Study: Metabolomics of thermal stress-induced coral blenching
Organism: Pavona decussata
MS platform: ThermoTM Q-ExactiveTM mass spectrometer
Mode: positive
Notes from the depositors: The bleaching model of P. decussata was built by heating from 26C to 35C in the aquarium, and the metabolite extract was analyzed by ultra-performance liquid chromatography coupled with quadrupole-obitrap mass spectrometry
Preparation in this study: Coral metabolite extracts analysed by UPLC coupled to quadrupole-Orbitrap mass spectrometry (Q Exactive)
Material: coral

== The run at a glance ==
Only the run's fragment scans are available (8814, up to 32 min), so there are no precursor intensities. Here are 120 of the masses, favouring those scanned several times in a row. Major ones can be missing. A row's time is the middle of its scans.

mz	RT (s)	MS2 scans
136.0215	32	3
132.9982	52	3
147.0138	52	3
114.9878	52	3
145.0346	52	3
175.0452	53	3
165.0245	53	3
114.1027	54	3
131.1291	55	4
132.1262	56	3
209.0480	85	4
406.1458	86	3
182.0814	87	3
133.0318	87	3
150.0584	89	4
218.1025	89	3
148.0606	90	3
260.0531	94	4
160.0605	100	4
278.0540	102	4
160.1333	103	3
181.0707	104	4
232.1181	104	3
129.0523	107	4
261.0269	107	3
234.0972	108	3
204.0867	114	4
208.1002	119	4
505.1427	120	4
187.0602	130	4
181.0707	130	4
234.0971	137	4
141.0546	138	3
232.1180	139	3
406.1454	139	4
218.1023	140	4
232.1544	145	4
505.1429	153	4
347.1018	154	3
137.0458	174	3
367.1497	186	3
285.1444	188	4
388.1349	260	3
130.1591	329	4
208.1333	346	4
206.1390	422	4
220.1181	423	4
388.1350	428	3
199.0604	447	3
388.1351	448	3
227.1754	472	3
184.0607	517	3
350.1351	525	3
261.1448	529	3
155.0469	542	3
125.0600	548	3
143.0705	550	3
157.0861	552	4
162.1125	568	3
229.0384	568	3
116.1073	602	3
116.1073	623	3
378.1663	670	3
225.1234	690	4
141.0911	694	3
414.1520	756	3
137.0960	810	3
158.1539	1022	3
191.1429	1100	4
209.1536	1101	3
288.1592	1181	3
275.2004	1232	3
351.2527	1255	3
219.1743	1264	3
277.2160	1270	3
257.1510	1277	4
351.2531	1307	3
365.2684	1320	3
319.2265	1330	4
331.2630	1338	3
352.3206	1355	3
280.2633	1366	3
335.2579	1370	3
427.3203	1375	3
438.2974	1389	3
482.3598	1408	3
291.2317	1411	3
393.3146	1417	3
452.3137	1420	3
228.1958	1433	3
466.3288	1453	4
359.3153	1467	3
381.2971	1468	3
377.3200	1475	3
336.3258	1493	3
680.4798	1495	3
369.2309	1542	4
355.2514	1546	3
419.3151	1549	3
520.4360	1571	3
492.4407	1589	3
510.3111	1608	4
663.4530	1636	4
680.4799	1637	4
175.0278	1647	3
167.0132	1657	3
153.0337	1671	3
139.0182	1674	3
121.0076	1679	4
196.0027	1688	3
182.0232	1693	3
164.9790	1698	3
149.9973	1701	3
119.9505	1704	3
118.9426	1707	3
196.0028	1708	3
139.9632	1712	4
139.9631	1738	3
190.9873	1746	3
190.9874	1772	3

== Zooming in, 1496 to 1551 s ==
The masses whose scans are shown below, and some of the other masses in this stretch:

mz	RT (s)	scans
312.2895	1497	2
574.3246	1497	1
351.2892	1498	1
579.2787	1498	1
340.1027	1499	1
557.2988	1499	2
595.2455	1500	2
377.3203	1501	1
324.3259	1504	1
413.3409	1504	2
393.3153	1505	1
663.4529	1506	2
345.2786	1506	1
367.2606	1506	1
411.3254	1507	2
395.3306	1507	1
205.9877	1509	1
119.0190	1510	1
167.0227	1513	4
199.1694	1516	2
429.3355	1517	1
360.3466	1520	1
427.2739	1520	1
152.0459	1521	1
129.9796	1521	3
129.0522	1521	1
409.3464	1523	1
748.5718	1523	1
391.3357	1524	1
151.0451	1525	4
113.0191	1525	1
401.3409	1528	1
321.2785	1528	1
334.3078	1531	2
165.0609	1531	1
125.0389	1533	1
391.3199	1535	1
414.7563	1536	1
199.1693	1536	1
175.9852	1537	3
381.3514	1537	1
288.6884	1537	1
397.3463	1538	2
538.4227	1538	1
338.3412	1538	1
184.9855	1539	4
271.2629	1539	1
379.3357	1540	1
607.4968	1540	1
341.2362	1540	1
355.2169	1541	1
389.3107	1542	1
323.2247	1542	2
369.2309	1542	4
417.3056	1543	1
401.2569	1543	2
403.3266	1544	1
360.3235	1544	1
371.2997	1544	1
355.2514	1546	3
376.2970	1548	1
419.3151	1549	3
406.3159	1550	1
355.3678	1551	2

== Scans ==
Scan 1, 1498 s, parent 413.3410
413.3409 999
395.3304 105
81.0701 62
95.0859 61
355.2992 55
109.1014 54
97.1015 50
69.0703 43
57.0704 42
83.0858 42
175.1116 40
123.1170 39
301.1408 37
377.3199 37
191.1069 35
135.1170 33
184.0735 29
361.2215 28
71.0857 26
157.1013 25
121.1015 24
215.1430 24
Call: Ion formula C28H45O2+; adduct and structure open. Class: Steroids and steroid derivatives.
Fragment ions:
413.3409 C28H45O2+ precursor
395.3304 C28H43O+ (H2O lost)
377.3199 C28H41+ (2 H2O lost)
355.2992 C25H39O+ (C3H6O lost)
215.1430 C15H19O+
191.1069 C12H15O2+
175.1116 C12H15O+
157.1013 C12H13+
135.1170 C10H15+
123.1170 C9H15+
121.1015 C9H13+
109.1014 C8H13+
97.1015 C7H13+
95.0859 C7H11+
83.0858 C6H11+
81.0701 C6H9+
71.0857 C5H11+
69.0703 C5H9+
57.0704 C4H9+

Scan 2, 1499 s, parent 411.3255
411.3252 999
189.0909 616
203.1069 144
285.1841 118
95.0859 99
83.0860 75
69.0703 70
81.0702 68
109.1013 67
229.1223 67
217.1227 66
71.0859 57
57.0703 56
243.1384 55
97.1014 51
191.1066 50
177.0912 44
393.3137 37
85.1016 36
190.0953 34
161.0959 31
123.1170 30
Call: Ion formula C28H43O2+; adduct and structure open. Class: Steroids and steroid derivatives.
Fragment ions:
411.3252 C28H43O2+ precursor
243.1384 C16H19O2+
229.1223 C15H17O2+
217.1227 C14H17O2+
203.1069 C13H15O2+
191.1066 C12H15O2+
189.0909 C12H13O2+
177.0912 C11H13O2+
161.0959 C11H13O+
123.1170 C9H15+
109.1013 C8H13+
97.1014 C7H13+
95.0859 C7H11+
85.1016 C6H13+
83.0860 C6H11+
81.0702 C6H9+
71.0859 C5H11+
69.0703 C5H9+
57.0703 C4H9+
Possible structures for C28H42O2 [M+H]+ (probability):
CC(C)C(C)CCC(C)C1CCC2C3=C(CCC21C)C1(C)CCC(=O)CC1=CC3=O (in silico): 0.08
CC(C)C(C)CCC(C)C1CCC2C3=CC(=O)C4=CC(=O)CCC4(C)C3CCC21C (in silico): 0.05
C=C(CCC(C)C1CCC2C3CCC4=CC(O)=CC(=O)C4(C)C3CCC12C)C(C)C: 0.05
not listed: 0.82

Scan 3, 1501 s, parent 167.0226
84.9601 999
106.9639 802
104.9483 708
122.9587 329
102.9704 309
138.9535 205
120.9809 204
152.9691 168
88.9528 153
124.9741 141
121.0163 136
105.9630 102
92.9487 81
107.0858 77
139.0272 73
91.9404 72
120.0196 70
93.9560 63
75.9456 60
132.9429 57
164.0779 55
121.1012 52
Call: Reads as inorganic or metal-containing ion.

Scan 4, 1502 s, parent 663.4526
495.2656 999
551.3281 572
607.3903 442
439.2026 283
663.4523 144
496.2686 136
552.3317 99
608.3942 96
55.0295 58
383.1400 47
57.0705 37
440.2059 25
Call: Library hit: Tris(2,4-di-tert-butylphenyl)phosphate; C42H63O4P; [M+H]+; c1(C(C)(C)C)cc(C(C)(C)C)ccc1OP(=O)(Oc1ccc(C(C)(C)C)cc1C(C)(C)C)Oc1ccc(C(C)(C)C)cc1C(C)(C)C. Belongs to Organic acids and derivatives > Organic phosphoric acids and derivatives.
Fragment ions:
663.4523 C42H64O4P+ precursor
607.3903 C38H56O4P+ (C4H8 lost)
551.3281 C34H48O4P+
495.2656 C30H40O4P+
439.2026 C26H32O4P+
383.1400 C22H24O4P+

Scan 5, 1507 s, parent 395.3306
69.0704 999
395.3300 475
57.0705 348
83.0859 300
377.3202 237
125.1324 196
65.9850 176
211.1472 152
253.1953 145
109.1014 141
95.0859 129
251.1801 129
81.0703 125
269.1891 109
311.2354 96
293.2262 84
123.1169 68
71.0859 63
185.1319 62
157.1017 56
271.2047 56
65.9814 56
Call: Ion formula C28H43O+; adduct and structure open. Class: Steroids and steroid derivatives.
Fragment ions:
395.3300 C28H43O+ precursor
377.3202 C28H41+ (H2O lost)
293.2262 C22H29+
253.1953 C19H25+
251.1801 C19H23+
185.1319 C14H17+
157.1017 C12H13+
125.1324 C9H17+
123.1169 C9H15+
109.1014 C8H13+
95.0859 C7H11+
83.0859 C6H11+
81.0703 C6H9+
71.0859 C5H11+
69.0704 C5H9+
57.0705 C4H9+

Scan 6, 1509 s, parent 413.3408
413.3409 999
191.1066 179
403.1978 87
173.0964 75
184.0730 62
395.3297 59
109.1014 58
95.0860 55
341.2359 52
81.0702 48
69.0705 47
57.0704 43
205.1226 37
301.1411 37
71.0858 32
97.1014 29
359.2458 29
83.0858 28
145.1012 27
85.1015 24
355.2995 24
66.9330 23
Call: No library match. Formula: undetermined. Small ions: 145.1012 C11H13+, 109.1014 C8H13+, 97.1014 C7H13+, 95.0860 C7H11+, 85.1015 C6H13+, 83.0858 C6H11+, 81.0702 C6H9+, 71.0858 C5H11+, 69.0705 C5H9+, 57.0704 C4H9+.

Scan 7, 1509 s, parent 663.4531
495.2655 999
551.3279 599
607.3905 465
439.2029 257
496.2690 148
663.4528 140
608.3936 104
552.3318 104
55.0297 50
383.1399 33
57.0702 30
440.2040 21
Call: [M+H]+, C42H63O4P, CC(C)(C)c1ccc(OP(=O)(Oc2ccc(C(C)(C)C)cc2C(C)(C)C)Oc2ccc(C(C)(C)C)cc2C(C)(C)C)c(C(C)(C)C)c1, Tris(2,4-di-tert-butylphenyl)phosphate [level 2]. (Organic acids and derivatives / Organic phosphoric acids and derivatives).
Fragment ions:
663.4528 C42H64O4P+ precursor
607.3905 C38H56O4P+ (C4H8 lost)
551.3279 C34H48O4P+
495.2655 C30H40O4P+
439.2029 C26H32O4P+

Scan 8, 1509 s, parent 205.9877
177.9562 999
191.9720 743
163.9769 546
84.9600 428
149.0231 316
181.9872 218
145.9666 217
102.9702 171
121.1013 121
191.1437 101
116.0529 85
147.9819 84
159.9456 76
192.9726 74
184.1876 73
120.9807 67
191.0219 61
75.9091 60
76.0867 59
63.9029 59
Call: Reads as inorganic or metal-containing ion.

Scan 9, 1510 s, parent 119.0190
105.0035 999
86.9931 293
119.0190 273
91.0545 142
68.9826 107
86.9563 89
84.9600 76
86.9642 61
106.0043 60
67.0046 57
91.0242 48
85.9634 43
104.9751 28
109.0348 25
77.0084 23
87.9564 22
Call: Reads as magnesium adduct ion (MgC2H7O4+).

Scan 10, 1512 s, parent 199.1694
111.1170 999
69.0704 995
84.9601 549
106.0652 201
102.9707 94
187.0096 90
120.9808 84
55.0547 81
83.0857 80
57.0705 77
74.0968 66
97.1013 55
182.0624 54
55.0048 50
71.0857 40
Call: Ion formula C12H23O2+; adduct and structure open.
Fragment ions:
111.1170 C8H15+ (C4H8O2 lost)
97.1013 C7H13+
83.0857 C6H11+
69.0704 C5H9+
57.0705 C4H9+
55.0547 C4H7+
Possible structures (probability):
CC(C)C(=O)OCC(C)(C)C(O)C(C)C as [M+H-H2O]+: 0.16
(1-hydroxy-2,2,4-trimethylpentan-3-yl) 2-methylpropanoate, CC(C)C(=O)OC(C(C)C)C(C)(C)CO as [M+H-H2O]+: 0.07
[(Z)-oct-5-enyl] 2-methylpropanoate, CCC=CCCCCOC(=O)C(C)C as [M+H]+: 0.04
not listed: 0.73

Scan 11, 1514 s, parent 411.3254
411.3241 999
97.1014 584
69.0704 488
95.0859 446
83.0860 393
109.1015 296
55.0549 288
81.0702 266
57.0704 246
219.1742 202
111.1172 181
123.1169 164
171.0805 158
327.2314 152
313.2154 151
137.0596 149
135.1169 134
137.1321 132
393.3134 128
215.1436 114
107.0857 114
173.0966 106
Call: Ion formula C28H43O2+; adduct and structure open. Class: Steroids and steroid derivatives.
Fragment ions:
411.3241 C28H43O2+ precursor
327.2314 C22H31O2+ (C6H12 lost)
219.1742 C15H23O+
215.1436 C15H19O+
173.0966 C12H13O+
171.0805 C12H11O+
137.1321 C10H17+
137.0596 C8H9O2+
135.1169 C10H15+
123.1169 C9H15+
111.1172 C8H15+
109.1015 C8H13+
107.0857 C8H11+
97.1014 C7H13+
95.0859 C7H11+
83.0860 C6H11+
81.0702 C6H9+
69.0704 C5H9+
57.0704 C4H9+
55.0549 C4H7+

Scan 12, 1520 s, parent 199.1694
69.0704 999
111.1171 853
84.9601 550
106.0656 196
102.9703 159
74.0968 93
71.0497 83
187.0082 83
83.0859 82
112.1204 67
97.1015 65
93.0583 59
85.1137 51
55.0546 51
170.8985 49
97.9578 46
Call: Ion formula C12H23O2+; adduct and structure open.
Fragment ions:
111.1171 C8H15+ (C4H8O2 lost)
97.1015 C7H13+
83.0859 C6H11+
71.0497 C4H7O+
69.0704 C5H9+
55.0546 C4H7+
Possible structures (probability):
CC(C)C(=O)OCC(C)(C)C(O)C(C)C as [M+H-H2O]+: 0.16
(1-hydroxy-2,2,4-trimethylpentan-3-yl) 2-methylpropanoate, CC(C)C(=O)OC(C(C)C)C(C)(C)CO as [M+H-H2O]+: 0.07
[(Z)-oct-5-enyl] 2-methylpropanoate, CCC=CCCCCOC(=O)C(C)C as [M+H]+: 0.04
not listed: 0.73

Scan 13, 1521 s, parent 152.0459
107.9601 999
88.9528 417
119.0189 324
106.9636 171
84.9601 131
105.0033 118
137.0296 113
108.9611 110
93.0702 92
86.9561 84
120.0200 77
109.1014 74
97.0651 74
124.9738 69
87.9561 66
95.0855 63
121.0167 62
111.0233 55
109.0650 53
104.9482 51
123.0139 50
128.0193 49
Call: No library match. Formula: undetermined. Small ions: 97.0651 C6H9O+.

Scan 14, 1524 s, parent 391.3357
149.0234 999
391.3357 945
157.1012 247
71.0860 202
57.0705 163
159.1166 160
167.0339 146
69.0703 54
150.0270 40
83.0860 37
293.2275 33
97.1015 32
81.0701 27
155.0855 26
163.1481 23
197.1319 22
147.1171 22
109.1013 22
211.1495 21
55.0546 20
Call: Ion formula C29H43+; adduct and structure open. Another ion of the same compound would help confirm this.

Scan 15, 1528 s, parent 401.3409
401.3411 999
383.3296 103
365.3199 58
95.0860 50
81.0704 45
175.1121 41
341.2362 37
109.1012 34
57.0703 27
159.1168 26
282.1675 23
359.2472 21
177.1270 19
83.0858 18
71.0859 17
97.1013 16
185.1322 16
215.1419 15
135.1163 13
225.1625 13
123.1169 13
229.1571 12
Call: Ion formula C27H45O2+; adduct and structure open. Class: Steroids and steroid derivatives.
Fragment ions:
401.3411 C27H45O2+ precursor
365.3199 C27H41+ (2 H2O lost)
185.1322 C14H17+
177.1270 C12H17O+
175.1121 C12H15O+
159.1168 C12H15+
135.1163 C10H15+
123.1169 C9H15+
109.1012 C8H13+
97.1013 C7H13+
95.0860 C7H11+
83.0858 C6H11+
81.0704 C6H9+
71.0859 C5H11+
57.0703 C4H9+

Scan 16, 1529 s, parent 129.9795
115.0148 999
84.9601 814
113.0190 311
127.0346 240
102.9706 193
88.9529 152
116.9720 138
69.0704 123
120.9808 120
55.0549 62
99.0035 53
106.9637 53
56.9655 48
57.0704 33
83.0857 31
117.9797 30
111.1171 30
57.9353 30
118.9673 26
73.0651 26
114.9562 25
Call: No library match. Formula: undetermined.

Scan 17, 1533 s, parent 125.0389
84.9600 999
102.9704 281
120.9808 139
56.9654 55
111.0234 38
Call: Reads as inorganic or metal-containing ion.

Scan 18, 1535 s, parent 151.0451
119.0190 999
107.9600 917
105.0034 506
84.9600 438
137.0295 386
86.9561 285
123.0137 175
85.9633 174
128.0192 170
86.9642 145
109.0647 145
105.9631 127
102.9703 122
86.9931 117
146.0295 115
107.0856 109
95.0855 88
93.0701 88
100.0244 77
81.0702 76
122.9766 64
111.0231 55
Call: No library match. Formula: undetermined. Neutral losses: C2H4 to 123.0137, CH4O to 119.0190, C2H6O to 105.0034.

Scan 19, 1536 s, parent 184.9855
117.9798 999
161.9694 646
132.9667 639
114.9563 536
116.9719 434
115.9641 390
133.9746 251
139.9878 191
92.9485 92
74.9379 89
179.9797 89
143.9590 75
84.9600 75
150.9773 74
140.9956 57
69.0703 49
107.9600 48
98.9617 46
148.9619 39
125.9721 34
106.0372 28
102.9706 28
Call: Reads as inorganic or metal-containing ion.

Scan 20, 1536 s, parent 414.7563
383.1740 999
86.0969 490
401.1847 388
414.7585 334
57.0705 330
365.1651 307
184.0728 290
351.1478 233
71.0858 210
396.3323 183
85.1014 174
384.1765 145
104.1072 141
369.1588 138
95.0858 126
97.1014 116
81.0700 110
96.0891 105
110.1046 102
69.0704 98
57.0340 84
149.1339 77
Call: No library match. Formula: undetermined. Small ions: 104.1072 C5H14NO+, 97.1014 C7H13+, 95.0858 C7H11+, 86.0969 C5H12N+, 85.1014 C6H13+, 81.0700 C6H9+, 71.0858 C5H11+, 69.0704 C5H9+, 57.0705 C4H9+, 57.0340 C3H5O+.

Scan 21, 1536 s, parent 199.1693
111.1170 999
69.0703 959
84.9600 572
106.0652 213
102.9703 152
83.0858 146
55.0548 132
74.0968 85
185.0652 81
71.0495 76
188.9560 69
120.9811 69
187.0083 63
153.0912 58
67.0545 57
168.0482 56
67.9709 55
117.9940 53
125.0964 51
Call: Ion formula C12H23O2+; adduct and structure open.
Fragment ions:
125.0964 C8H13O+ (C4H10O lost)
111.1170 C8H15+ (C4H8O2 lost)
83.0858 C6H11+
71.0495 C4H7O+
69.0703 C5H9+
67.0545 C5H7+
55.0548 C4H7+
Possible structures (probability):
CC(C)C(=O)OCC(C)(C)C(O)C(C)C as [M+H-H2O]+: 0.16
(1-hydroxy-2,2,4-trimethylpentan-3-yl) 2-methylpropanoate, CC(C)C(=O)OC(C(C)C)C(C)(C)CO as [M+H-H2O]+: 0.07
[(Z)-oct-5-enyl] 2-methylpropanoate, CCC=CCCCCOC(=O)C(C)C as [M+H]+: 0.04
not listed: 0.73

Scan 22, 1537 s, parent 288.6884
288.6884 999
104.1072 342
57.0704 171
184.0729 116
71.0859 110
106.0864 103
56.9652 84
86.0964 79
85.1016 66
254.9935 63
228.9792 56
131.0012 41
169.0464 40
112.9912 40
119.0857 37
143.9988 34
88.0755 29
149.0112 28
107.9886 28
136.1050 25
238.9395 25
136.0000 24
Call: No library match. Formula: undetermined. Small ions: 88.0755 C4H10NO+, 86.0964 C5H12N+, 85.1016 C6H13+, 71.0859 C5H11+, 57.0704 C4H9+.

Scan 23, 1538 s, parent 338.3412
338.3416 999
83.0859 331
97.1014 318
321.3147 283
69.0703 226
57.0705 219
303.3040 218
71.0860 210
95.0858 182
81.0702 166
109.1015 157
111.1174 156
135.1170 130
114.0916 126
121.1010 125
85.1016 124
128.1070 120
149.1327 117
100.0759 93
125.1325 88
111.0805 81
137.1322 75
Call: FA 22:1 amide, C22H43NO, [M+H]+ (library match). Class: fatty acid amide.
Fragment ions:
338.3416 C22H44NO+ precursor
321.3147 C22H41O+ (NH3 lost)
149.1327 C11H17+
137.1322 C10H17+
135.1170 C10H15+
128.1070 C7H14NO+
125.1325 C9H17+
121.1010 C9H13+
114.0916 C6H12NO+
111.1174 C8H15+
111.0805 C7H11O+
109.1015 C8H13+
100.0759 C5H10NO+
97.1014 C7H13+
95.0858 C7H11+
85.1016 C6H13+
83.0859 C6H11+
81.0702 C6H9+
71.0860 C5H11+
69.0703 C5H9+
57.0705 C4H9+

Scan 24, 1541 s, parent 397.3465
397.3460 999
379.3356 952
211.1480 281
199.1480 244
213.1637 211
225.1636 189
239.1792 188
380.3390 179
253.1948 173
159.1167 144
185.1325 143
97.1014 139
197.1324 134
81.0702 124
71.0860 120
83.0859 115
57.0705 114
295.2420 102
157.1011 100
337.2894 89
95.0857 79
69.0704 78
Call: Ion formula C28H45O+; adduct and structure open. Class: Steroids and steroid derivatives.
Fragment ions:
397.3460 C28H45O+ precursor
379.3356 C28H43+ (H2O lost)
337.2894 C25H37+ (C3H8O lost)
295.2420 C22H31+
253.1948 C19H25+
239.1792 C18H23+
225.1636 C17H21+
213.1637 C16H21+
211.1480 C16H19+
199.1480 C15H19+
197.1324 C15H17+
185.1325 C14H17+
159.1167 C12H15+
157.1011 C12H13+
97.1014 C7H13+
95.0857 C7H11+
83.0859 C6H11+
81.0702 C6H9+
71.0860 C5H11+
69.0704 C5H9+
57.0705 C4H9+

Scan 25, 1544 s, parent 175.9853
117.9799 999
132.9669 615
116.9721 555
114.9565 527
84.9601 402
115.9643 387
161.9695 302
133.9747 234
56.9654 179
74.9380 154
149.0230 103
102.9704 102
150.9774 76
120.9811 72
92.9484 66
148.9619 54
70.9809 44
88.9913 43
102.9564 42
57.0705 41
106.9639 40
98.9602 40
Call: Reads as inorganic or metal-containing ion.

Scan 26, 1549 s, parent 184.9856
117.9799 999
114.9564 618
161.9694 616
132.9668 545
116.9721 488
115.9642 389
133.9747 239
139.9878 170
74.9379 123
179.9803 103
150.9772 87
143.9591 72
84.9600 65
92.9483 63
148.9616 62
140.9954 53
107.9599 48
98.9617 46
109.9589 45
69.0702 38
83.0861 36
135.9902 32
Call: Reads as inorganic or metal-containing ion.

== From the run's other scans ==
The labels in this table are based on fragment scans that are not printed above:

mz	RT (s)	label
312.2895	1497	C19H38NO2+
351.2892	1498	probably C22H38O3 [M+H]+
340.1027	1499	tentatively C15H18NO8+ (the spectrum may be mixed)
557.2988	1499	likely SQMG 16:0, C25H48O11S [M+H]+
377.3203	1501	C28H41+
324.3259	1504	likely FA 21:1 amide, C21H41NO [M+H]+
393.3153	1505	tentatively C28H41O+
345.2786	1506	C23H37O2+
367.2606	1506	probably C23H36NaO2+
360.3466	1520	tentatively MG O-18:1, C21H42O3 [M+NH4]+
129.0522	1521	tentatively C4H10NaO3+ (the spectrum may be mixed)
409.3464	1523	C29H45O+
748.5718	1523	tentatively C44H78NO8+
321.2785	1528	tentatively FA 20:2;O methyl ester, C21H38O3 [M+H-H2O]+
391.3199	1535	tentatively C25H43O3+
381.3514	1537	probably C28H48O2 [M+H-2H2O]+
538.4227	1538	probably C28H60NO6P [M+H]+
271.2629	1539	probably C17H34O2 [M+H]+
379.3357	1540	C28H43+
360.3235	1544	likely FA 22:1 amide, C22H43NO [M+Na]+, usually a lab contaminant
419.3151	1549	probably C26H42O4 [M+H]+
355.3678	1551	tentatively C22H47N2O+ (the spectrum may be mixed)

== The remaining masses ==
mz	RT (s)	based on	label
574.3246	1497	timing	probably [M+NH4]+ of the molecule that gives 557.2988 (likely SQMG 16:0)
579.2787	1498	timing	probably [M+Na]+ of the molecule that gives 557.2988 (likely SQMG 16:0)
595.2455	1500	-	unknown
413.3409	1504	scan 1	C28H45O2+
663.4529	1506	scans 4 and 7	putatively Tris(2,4-di-tert-butylphenyl)phosphate, C42H63O4P [M+H]+, usually a lab contaminant
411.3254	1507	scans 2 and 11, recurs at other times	C28H43O2+ (perhaps background, or a peak's tail)
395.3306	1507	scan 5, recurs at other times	C28H43O+ (perhaps background, or a peak's tail)
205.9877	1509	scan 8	probably an inorganic or metal-containing ion
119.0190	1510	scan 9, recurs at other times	probably a magnesium adduct ion (perhaps background, or a peak's tail)
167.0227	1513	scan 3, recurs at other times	probably an inorganic or metal-containing ion (perhaps background, or a peak's tail)
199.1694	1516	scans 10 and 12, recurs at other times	C12H23O2+ (perhaps background, or a peak's tail)
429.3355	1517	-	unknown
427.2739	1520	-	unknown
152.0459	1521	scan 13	unknown
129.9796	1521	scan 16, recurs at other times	unknown (perhaps background, or a peak's tail)
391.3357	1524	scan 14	probably C29H43+
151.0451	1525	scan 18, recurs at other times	unknown (perhaps background, or a peak's tail)
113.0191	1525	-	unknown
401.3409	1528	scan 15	C27H45O2+
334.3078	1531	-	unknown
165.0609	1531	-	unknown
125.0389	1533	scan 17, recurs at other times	probably an inorganic or metal-containing ion (perhaps background, or a peak's tail)
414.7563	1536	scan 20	unknown
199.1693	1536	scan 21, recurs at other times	C12H23O2+ (perhaps background, or a peak's tail)
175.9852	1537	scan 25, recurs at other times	probably an inorganic or metal-containing ion (perhaps background, or a peak's tail)
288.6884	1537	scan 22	unknown
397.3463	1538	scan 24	C28H45O+
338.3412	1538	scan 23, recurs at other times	putatively FA 22:1 amide, C22H43NO [M+H]+, usually a lab contaminant (perhaps background, or a peak's tail)
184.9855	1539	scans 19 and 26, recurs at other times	probably an inorganic or metal-containing ion (perhaps background, or a peak's tail)
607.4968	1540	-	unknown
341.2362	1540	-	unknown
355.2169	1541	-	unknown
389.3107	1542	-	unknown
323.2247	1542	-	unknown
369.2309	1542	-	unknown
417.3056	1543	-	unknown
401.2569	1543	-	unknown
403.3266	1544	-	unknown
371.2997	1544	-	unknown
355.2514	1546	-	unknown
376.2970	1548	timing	probably [M+K]+ of the molecule that gives 360.3235 (likely FA 22:1 amide), usually a lab contaminant
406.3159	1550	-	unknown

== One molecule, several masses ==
- At 1499 s, 3 masses probably come from one molecule, likely SQMG 16:0 (C25H48O11S): 557.2988 [M+H]+, 579.2787 [M+Na]+ and 574.3246 [M+NH4]+.
- At 1544 s, 2 masses probably come from one molecule, likely FA 22:1 amide (C22H43NO), usually a lab contaminant: 360.3235 [M+Na]+ and 376.2970 [M+K]+.